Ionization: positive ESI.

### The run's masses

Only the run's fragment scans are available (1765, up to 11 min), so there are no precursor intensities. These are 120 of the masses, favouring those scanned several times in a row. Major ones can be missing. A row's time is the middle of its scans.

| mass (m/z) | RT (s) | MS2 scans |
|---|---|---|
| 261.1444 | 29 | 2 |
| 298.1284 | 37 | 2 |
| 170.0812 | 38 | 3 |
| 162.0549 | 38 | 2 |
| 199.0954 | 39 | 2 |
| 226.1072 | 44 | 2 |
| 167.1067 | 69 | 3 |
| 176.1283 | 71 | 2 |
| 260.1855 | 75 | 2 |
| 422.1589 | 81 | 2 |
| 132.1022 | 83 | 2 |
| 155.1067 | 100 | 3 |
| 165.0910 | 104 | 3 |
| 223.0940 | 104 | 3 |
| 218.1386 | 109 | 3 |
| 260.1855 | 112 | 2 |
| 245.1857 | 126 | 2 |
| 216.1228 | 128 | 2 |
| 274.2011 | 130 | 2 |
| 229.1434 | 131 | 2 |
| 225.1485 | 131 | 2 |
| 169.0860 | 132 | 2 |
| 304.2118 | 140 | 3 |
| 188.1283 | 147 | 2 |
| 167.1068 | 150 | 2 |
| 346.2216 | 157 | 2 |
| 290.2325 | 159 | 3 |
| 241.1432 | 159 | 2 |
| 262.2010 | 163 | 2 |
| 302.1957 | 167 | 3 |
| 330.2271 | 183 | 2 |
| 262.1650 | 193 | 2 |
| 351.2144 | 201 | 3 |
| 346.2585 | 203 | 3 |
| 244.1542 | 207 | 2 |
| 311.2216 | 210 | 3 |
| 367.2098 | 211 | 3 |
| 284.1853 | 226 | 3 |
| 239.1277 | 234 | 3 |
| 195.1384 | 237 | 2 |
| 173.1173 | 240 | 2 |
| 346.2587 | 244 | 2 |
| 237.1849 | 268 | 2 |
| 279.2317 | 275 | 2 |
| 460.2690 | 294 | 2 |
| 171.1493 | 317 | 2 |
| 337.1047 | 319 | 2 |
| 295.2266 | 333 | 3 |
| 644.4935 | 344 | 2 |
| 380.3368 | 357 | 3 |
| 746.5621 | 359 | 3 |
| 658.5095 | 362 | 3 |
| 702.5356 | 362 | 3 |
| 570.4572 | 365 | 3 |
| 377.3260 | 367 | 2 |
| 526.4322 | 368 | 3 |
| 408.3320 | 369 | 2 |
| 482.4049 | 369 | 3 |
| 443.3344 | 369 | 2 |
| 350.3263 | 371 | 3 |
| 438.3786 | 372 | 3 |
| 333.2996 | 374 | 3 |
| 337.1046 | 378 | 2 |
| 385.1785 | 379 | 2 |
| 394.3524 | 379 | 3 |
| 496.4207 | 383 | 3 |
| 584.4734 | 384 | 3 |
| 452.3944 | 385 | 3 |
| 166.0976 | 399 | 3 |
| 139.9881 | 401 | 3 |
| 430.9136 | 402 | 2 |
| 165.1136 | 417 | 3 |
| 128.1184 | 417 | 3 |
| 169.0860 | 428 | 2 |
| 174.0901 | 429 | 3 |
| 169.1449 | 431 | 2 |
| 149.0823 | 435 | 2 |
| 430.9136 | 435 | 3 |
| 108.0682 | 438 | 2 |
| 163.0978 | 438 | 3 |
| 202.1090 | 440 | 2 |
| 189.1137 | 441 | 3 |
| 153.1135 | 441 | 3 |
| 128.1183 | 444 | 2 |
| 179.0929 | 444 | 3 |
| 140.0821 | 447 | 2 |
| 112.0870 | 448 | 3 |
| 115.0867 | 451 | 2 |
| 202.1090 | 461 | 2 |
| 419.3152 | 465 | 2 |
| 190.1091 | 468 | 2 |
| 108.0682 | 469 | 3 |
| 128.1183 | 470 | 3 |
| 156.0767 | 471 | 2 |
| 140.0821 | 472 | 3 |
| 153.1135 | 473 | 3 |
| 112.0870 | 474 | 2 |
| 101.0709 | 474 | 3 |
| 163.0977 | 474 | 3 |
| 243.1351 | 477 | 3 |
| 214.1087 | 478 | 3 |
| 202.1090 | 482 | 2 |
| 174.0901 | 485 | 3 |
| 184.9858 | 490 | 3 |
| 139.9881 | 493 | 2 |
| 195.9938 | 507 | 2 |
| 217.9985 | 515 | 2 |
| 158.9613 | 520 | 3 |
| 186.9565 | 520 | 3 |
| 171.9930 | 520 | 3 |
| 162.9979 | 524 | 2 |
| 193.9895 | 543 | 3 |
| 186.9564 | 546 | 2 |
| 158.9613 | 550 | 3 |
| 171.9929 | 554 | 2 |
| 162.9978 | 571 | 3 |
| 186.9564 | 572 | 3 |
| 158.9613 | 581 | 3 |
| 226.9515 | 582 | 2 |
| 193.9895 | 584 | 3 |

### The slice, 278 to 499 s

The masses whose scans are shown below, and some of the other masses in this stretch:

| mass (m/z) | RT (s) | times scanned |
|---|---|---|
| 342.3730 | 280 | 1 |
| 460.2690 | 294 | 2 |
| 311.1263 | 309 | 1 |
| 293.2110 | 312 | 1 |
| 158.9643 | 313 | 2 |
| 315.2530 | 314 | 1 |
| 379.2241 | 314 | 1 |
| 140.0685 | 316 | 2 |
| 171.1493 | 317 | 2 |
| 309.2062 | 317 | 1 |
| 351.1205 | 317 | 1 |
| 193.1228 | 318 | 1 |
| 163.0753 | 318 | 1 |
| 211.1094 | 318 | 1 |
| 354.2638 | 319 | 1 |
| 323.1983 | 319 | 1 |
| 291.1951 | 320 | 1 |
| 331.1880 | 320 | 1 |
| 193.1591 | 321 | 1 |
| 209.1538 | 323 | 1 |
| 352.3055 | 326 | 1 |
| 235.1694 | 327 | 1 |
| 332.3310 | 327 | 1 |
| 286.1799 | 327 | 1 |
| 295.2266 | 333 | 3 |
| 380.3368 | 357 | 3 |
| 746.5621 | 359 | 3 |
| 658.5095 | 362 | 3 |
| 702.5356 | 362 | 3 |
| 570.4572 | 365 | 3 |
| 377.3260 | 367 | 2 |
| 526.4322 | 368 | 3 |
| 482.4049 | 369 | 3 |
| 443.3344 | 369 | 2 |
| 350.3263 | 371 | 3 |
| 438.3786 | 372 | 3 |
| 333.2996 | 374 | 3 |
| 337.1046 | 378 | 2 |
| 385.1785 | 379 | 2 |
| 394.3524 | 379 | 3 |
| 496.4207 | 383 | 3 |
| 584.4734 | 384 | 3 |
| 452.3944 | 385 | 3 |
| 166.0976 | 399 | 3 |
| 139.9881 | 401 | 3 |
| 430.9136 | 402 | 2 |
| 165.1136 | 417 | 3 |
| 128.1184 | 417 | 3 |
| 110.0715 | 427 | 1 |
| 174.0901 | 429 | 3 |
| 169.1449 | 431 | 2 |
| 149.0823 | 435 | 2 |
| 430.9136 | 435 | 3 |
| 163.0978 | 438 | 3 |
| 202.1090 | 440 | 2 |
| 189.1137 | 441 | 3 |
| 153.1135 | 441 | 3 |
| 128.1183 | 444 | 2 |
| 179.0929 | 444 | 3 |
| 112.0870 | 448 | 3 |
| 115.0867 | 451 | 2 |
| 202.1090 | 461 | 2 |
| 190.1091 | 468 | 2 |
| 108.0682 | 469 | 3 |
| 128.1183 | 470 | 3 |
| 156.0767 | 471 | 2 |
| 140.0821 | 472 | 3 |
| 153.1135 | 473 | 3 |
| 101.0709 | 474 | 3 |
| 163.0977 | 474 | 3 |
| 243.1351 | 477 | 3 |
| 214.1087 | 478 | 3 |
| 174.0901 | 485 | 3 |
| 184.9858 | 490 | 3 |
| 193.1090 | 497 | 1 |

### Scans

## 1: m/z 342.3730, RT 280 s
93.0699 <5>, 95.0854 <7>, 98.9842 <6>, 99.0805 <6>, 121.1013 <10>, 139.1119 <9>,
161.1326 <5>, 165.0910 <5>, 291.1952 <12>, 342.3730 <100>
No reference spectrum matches. No formula scored well. By mass alone: 139.1119 C9H15O+, 121.1013 C9H13+, 99.0805 C6H11O+, 95.0854 C7H11+, 93.0699 C7H9+.

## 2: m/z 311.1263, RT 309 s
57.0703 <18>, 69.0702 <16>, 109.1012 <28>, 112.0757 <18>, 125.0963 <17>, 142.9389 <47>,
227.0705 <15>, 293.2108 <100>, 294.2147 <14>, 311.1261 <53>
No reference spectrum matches. No formula scored well. By mass alone: 125.0963 C8H13O+, 112.0757 C6H10NO+, 109.1012 C8H13+, 69.0702 C5H9+, 57.0703 C4H9+.

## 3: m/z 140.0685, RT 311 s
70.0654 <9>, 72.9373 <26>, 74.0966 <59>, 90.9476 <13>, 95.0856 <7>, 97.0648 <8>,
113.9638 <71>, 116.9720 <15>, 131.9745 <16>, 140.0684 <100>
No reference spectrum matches. No formula scored well. By mass alone: 70.0654 C4H8N+.

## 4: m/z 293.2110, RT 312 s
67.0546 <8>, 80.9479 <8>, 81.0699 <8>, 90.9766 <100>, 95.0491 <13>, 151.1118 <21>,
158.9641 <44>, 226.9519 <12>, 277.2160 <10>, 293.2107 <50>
Ion formula C18H29O3+; adduct and structure open. A better scan would help confirm this. Some main peaks are unassigned, so the spectrum may be mixed.

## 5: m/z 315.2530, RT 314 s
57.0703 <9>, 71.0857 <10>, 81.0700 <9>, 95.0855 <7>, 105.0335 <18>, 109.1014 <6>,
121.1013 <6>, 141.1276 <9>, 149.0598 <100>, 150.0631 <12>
Ion formula C18H35O4+; adduct and structure open.

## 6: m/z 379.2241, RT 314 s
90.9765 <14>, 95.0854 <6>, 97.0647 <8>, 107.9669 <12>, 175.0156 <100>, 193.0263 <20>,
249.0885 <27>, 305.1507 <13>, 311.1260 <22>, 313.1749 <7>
Ion formula probably C23H32NaO3+. This ion alone may not settle the call.
Peak formulas, by exact mass: 305.1507: C19H22NaO2+ (C4H10O lost); 249.0885: C15H14NaO2+ (C8H18O lost); 193.0263: C11H6NaO2+ (C12H26O lost); 97.0647: C6H9O+; 95.0854: C7H11+

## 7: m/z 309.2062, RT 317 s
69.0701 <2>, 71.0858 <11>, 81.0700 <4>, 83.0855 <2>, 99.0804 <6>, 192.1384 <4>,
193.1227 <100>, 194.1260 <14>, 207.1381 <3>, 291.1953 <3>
C18H29O4+; most likely C18H28O4 as [M+H]+. No structure assigned.
Peak formulas, by exact mass: 193.1227: C12H17O2+ (C6H12O2 lost); 99.0804: C6H11O+; 71.0858: C5H11+

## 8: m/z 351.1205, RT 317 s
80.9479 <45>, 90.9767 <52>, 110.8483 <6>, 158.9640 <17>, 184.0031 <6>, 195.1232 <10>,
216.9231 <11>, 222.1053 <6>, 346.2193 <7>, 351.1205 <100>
Ion formula C19H20NaO5+; adduct and structure open. This ion alone may not settle the call. Some main peaks are unassigned, so the spectrum may be mixed.

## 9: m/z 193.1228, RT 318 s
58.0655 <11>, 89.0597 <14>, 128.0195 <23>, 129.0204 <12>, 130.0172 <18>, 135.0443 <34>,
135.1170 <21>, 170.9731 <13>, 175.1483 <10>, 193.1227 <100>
C12H17O2+; most likely C12H16O2 as [M+H]+. No structure assigned. A better scan would help confirm this.
Possible structures for C12H16O2 [M+H]+ (probability): Senkyunolide A, CCCCC1OC(=O)C2=C1CCC=C2 (0.24); ibufenac, CC(C)Cc1ccc(CC(=O)O)cc1 (0.06); 4-oxatetracyclo[5.5.1.02,6.08,12]tridecan-3-one, O=C1OCC2C3CC(C4CCCC34)C12 (0.04); other (0.66)
Peak formulas, by exact mass: 193.1227: C12H17O2+ precursor; 135.1170: C10H15+ (C2H2O2 lost); 135.0443: C8H7O2+ (C4H10 lost)

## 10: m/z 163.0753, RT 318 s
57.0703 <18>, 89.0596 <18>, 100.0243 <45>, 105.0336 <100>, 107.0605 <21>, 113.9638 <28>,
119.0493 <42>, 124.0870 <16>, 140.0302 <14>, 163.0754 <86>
Ion formula C10H11O2+; adduct and structure open. May be an in-source fragment.

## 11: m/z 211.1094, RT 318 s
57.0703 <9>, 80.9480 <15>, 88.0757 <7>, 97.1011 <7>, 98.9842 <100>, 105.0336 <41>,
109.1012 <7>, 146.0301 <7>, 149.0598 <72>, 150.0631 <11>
Ion formula probably C8H20O4P+.

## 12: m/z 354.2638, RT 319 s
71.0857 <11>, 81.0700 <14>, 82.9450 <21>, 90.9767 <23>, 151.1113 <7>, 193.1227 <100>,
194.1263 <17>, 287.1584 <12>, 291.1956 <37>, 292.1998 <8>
C20H36NO4+; most likely C20H32O4 as [M+NH4]+. No structure assigned.
Peak formulas, by exact mass: 291.1956: C18H27O3+; 193.1227: C12H17O2+ (C8H19NO2 lost); 151.1113: C10H15O+; 81.0700: C6H9+; 71.0857: C5H11+

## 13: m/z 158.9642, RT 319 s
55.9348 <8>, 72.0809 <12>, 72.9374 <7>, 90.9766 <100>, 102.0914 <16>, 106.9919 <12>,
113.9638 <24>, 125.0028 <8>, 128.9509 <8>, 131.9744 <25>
Reads as salt cluster ion. A better scan would help confirm this.

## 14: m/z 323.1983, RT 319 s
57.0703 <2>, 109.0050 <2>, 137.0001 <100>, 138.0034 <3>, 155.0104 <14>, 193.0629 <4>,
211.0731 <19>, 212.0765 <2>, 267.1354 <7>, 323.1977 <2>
Likely butyl 3-dibutoxyphosphorylpropanoate, CCCCOC(=O)CCP(=O)(OCCCC)OCCCC (C15H31O5P, [M+H]+).
Possible structures for C15H31O5P [M+H]+ (probability): butyl 3-dibutoxyphosphorylpropanoate, CCCCOC(=O)CCP(=O)(OCCCC)OCCCC (0.73); other (0.27)
Peak formulas, by exact mass: 323.1977: C15H32O5P+ precursor; 267.1354: C11H24O5P+ (C4H8 lost); 211.0731: C7H16O5P+ (C8H16 lost); 155.0104: C3H8O5P+ (C12H24 lost); 137.0001: C3H6O4P+ (C12H26O lost)

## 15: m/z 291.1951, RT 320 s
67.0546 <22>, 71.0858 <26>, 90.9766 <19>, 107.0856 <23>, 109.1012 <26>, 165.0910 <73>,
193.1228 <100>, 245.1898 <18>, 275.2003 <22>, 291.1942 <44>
Ion formula C18H27O3+; adduct and structure open. A better scan would help confirm this.
Peak formulas, by exact mass: 291.1942: C18H27O3+ precursor; 245.1898: C17H25O+ (CH2O2 lost); 193.1228: C12H17O2+ (C6H10O lost); 165.0910: C10H13O2+ (C8H14O lost); 109.1012: C8H13+ (C10H14O3 lost); 107.0856: C8H11+ (C10H16O3 lost); 71.0858: C5H11+; 67.0546: C5H7+

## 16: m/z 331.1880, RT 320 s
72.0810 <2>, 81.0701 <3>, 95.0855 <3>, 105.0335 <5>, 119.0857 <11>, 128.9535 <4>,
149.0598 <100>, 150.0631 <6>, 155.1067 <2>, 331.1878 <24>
Comes out with scan 7, and together they fit one molecule, C18H28O4, as [M+H]+ there and [M+Na]+ here. [M+Na]+ of C18H28O4; best candidate, uncertain: 2-(2-heptoxyethoxy)ethyl benzoate, CCCCCCCOCCOCCOC(=O)c1ccccc1.
Possible structures for C18H28O4 [M+Na]+ (probability): 2-(2-heptoxyethoxy)ethyl benzoate, CCCCCCCOCCOCCOC(=O)c1ccccc1 (0.67); other (0.33)
Peak formulas, by exact mass: 331.1878: C18H28NaO4+ precursor; 149.0598: C9H9O2+ (C9H19NaO2 lost); 119.0857: C9H11+; 105.0335: C7H5O+

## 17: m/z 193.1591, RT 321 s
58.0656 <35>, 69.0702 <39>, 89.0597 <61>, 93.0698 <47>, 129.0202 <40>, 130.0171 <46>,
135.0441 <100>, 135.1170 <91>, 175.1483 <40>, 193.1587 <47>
C13H21O+; most likely C13H20O as [M+H]+. No structure assigned.
Possible structures for C13H20O [M+H]+ (probability): Ionone, CC(=O)C=CC1C(C)=CCCC1(C)C (0.26); pseudoionone, CC(=O)C=CC=C(C)CCC=C(C)C (0.04); other (0.70)
Peak formulas, by exact mass: 193.1587: C13H21O+ precursor; 175.1483: C13H19+ (H2O lost); 135.1170: C10H15+ (C3H6O lost); 93.0698: C7H9+ (C6H12O lost); 69.0702: C5H9+ (C8H12O lost)

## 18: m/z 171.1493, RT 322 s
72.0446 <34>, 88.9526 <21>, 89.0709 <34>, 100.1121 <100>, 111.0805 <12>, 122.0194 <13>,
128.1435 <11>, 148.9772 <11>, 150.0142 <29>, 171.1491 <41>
C9H19N2O+; most likely C9H18N2O as [M+H]+. No structure assigned.
Peak formulas, by exact mass: 171.1491: C9H19N2O+ precursor; 128.1435: C8H18N+ (HNCO lost); 111.0805: C7H11O+ (C2H8N2 lost); 100.1121: C6H14N+ (C3H5NO lost); 89.0709: C3H9N2O+ (C6H10 lost); 72.0446: C3H6NO+ (C6H13N lost)

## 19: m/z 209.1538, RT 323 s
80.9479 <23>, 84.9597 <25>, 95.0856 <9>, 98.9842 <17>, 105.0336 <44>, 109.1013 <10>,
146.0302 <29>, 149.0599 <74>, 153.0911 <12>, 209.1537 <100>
Ion formula probably C13H21O2+. Some main peaks are unassigned, so the spectrum may be mixed.

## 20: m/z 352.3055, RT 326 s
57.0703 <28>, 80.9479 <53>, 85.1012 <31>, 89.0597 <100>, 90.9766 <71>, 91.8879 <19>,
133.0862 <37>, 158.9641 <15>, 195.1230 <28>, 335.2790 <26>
[M+NH4]+ of C18H38O5; a weak lead is 2-[2-[2-(2-decoxyethoxy)ethoxy]ethoxy]ethanol, CCCCCCCCCCOCCOCCOCCOCCO or something close to it.
Peak formulas, by exact mass: 335.2790: C18H39O5+ (NH3 lost); 195.1230: C8H19O5+ (C10H23N lost); 85.1012: C6H13+; 57.0703: C4H9+

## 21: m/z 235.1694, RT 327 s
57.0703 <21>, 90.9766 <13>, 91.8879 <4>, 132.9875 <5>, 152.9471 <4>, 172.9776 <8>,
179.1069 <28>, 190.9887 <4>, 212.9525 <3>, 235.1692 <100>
Likely 3,5-Ditert-butyl-4-hydroxybenzaldehyde, CC(C)(C)c1cc(C=O)cc(C(C)(C)C)c1O (C15H22O2, [M+H]+).
Possible structures for C15H22O2 [M+H]+ (probability): 3,5-Ditert-butyl-4-hydroxybenzaldehyde, CC(C)(C)c1cc(C=O)cc(C(C)(C)C)c1O (0.82); 3,5-Di-tert-butylsalicylaldehyde, CC(C)(C)c1cc(C=O)c(O)c(C(C)(C)C)c1 (0.08); other (0.10)
Peak formulas, by exact mass: 235.1692: C15H23O2+ precursor; 179.1069: C11H15O2+ from *c1cc(C=O)cc(C(C)(C)C)c1O; 57.0703: C4H9+ from *C(C)(C)C

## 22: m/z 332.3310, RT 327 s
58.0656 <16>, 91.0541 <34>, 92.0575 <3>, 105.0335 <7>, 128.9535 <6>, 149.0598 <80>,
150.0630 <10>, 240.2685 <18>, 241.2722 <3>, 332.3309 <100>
Ion formula C23H42N+; adduct and structure open.

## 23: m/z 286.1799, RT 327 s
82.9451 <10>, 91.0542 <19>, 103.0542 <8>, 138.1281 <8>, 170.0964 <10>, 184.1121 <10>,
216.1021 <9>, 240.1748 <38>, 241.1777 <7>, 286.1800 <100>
[M+H]+ of C18H23NO2; best candidate, uncertain: 2-(2-pentylpyrrol-1-yl)-3-phenylpropanoic acid, CCCCCc1cccn1C(Cc1ccccc1)C(=O)O.
Possible structures for C18H23NO2 [M+H]+ (probability): 2-(2-pentylpyrrol-1-yl)-3-phenylpropanoic acid, CCCCCc1cccn1C(Cc1ccccc1)C(=O)O (0.61); other (0.39)
Peak formulas, by exact mass: 286.1800: C18H24NO2+ precursor; 240.1748: C17H22N+ (CH2O2 lost); 216.1021: C13H14NO2+ (C5H10 lost); 184.1121: C13H14N+ (C5H10O2 lost); 170.0964: C12H12N+ (C6H12O2 lost); 138.1281: C9H16N+ (C9H8O2 lost); 103.0542: C8H7+ (C10H17NO2 lost); 91.0542: C7H7+ (C11H17NO2 lost)

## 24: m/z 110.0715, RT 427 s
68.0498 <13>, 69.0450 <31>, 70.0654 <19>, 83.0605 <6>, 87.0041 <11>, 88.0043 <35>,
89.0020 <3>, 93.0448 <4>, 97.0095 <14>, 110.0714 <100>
Ion formula C5H8N3+; adduct and structure open.
Peak formulas, by exact mass: 110.0714: C5H8N3+ precursor; 93.0448: C5H5N2+ (NH3 lost); 83.0605: C4H7N2+ (HCN lost); 70.0654: C4H8N+ (CN2 lost); 69.0450: C3H5N2+ (C2H3N lost); 68.0498: C4H6N+ (CH2N2 lost)

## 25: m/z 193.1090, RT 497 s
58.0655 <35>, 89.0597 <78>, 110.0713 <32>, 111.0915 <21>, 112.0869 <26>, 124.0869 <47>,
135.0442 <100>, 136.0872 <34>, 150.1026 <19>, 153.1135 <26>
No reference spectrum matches. No formula scored well. Neutral losses: HNCO to 150.1026. By mass alone: 153.1135 C7H13N4+, 150.1026 C8H12N3+, 136.0872 C7H10N3+, 124.0869 C6H10N3+, 112.0869 C5H10N3+, 111.0915 C6H11N2+, 110.0713 C5H8N3+, 89.0597 C4H9O2+, 58.0655 C3H8N+. Commonly read as 110.0713 (histidine immonium), 89.0597 (polyethylene glycol unit), though other structures fit.

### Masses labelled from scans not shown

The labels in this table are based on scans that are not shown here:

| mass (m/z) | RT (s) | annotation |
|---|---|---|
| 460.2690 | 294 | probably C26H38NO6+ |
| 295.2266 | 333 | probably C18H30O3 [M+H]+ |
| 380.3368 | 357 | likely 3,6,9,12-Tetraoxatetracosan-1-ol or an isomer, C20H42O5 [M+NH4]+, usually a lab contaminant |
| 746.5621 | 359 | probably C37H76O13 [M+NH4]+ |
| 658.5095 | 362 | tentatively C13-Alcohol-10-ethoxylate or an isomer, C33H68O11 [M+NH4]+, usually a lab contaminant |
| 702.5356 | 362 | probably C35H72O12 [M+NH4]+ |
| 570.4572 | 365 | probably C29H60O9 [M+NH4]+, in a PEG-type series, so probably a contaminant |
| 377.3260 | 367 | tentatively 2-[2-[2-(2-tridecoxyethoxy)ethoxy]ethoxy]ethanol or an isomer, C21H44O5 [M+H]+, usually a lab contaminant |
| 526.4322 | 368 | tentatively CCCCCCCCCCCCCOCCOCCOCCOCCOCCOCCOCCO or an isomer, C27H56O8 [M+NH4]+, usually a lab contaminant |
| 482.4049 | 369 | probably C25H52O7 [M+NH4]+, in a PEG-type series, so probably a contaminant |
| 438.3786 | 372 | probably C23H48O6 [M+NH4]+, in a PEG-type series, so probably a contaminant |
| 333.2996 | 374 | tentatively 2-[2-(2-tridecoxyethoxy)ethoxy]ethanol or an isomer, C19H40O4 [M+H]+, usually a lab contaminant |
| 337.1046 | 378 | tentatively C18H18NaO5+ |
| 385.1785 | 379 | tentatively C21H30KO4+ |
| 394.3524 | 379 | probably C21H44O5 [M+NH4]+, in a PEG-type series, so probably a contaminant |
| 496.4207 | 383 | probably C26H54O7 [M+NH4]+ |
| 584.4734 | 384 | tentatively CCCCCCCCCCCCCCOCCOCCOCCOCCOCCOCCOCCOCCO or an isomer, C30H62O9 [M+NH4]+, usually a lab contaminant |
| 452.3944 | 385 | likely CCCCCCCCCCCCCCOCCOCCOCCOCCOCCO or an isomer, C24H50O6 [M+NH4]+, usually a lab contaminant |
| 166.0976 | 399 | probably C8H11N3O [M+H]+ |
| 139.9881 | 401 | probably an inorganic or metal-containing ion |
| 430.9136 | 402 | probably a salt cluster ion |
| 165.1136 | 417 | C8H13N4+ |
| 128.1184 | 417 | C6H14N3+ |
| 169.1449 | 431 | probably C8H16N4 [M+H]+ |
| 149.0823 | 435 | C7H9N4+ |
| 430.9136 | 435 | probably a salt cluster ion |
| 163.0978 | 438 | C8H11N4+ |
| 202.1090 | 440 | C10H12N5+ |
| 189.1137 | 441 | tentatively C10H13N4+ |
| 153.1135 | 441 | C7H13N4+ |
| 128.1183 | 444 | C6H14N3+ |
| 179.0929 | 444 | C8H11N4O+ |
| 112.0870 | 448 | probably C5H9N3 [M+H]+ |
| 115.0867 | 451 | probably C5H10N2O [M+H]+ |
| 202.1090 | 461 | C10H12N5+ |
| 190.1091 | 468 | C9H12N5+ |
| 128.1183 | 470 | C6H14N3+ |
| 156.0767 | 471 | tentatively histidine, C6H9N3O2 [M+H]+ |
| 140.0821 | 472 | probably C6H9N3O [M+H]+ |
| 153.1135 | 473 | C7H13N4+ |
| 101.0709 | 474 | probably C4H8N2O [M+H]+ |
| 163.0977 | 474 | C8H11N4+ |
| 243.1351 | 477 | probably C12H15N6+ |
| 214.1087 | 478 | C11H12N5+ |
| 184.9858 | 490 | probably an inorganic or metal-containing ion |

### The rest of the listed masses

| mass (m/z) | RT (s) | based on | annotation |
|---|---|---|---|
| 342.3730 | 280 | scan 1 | no label |
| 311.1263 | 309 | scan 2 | no label |
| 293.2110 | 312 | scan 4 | probably C18H29O3+ (the spectrum may be mixed) |
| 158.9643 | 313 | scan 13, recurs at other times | probably a salt cluster ion (perhaps background, or a peak's tail) |
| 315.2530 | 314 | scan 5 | probably C18H35O4+ |
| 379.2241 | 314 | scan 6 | tentatively C23H32NaO3+ |
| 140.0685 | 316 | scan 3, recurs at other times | no label (perhaps background, or a peak's tail) |
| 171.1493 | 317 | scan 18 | probably C9H18N2O [M+H]+ |
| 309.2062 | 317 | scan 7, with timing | probably [M+H]+ of the molecule that gives 331.1880 (tentatively 2-(2-heptoxyethoxy)ethyl benzoate), usually a lab contaminant |
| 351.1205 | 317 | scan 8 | probably C19H20NaO5+ (the spectrum may be mixed) |
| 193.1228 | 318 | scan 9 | probably C12H16O2 [M+H]+ |
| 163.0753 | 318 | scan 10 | probably C10H11O2+ |
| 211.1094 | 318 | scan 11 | tentatively C8H20O4P+ |
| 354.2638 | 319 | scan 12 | probably C20H32O4 [M+NH4]+ |
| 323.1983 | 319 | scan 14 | likely butyl 3-dibutoxyphosphorylpropanoate, C15H31O5P [M+H]+, usually a lab contaminant |
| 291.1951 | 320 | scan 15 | probably C18H27O3+ |
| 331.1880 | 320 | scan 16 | tentatively 2-(2-heptoxyethoxy)ethyl benzoate, C18H28O4 [M+Na]+, usually a lab contaminant |
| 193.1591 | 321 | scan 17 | probably C13H20O [M+H]+ |
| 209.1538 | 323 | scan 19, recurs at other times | tentatively C13H21O2+ (the spectrum may be mixed) (perhaps background, or a peak's tail) |
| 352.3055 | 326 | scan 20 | tentatively 2-[2-[2-(2-decoxyethoxy)ethoxy]ethoxy]ethanol or an isomer, C18H38O5 [M+NH4]+, usually a lab contaminant |
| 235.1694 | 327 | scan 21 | likely 3,5-Ditert-butyl-4-hydroxybenzaldehyde, C15H22O2 [M+H]+, usually a lab contaminant |
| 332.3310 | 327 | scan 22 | probably C23H42N+ |
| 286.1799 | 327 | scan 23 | tentatively 2-(2-pentylpyrrol-1-yl)-3-phenylpropanoic acid, C18H23NO2 [M+H]+ |
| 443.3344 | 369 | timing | probably [M+Na]+ of the molecule that gives 438.3786 (C23H48O6), in a PEG-type series, so probably a contaminant |
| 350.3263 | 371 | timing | probably [M+NH4]+ of the molecule that gives 333.2996 (tentatively 2-[2-(2-tridecoxyethoxy)ethoxy]ethanol or an isomer), usually a lab contaminant |
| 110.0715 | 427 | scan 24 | C5H8N3+ |
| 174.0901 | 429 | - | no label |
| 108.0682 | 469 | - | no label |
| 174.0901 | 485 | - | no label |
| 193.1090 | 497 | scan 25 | no label |

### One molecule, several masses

- At 320 s, 2 masses probably come from one molecule, tentatively 2-(2-heptoxyethoxy)ethyl benzoate (C18H28O4), usually a lab contaminant: 331.1880 [M+Na]+ and 309.2062 [M+H]+.
- At 372 s, 2 masses probably come from one molecule, C23H48O6, in a PEG-type series, so probably a contaminant: 438.3786 [M+NH4]+ and 443.3344 [M+Na]+.
- At 374 s, 2 masses probably come from one molecule, tentatively 2-[2-(2-tridecoxyethoxy)ethoxy]ethanol or an isomer (C19H40O4), usually a lab contaminant: 333.2996 [M+H]+ and 350.3263 [M+NH4]+.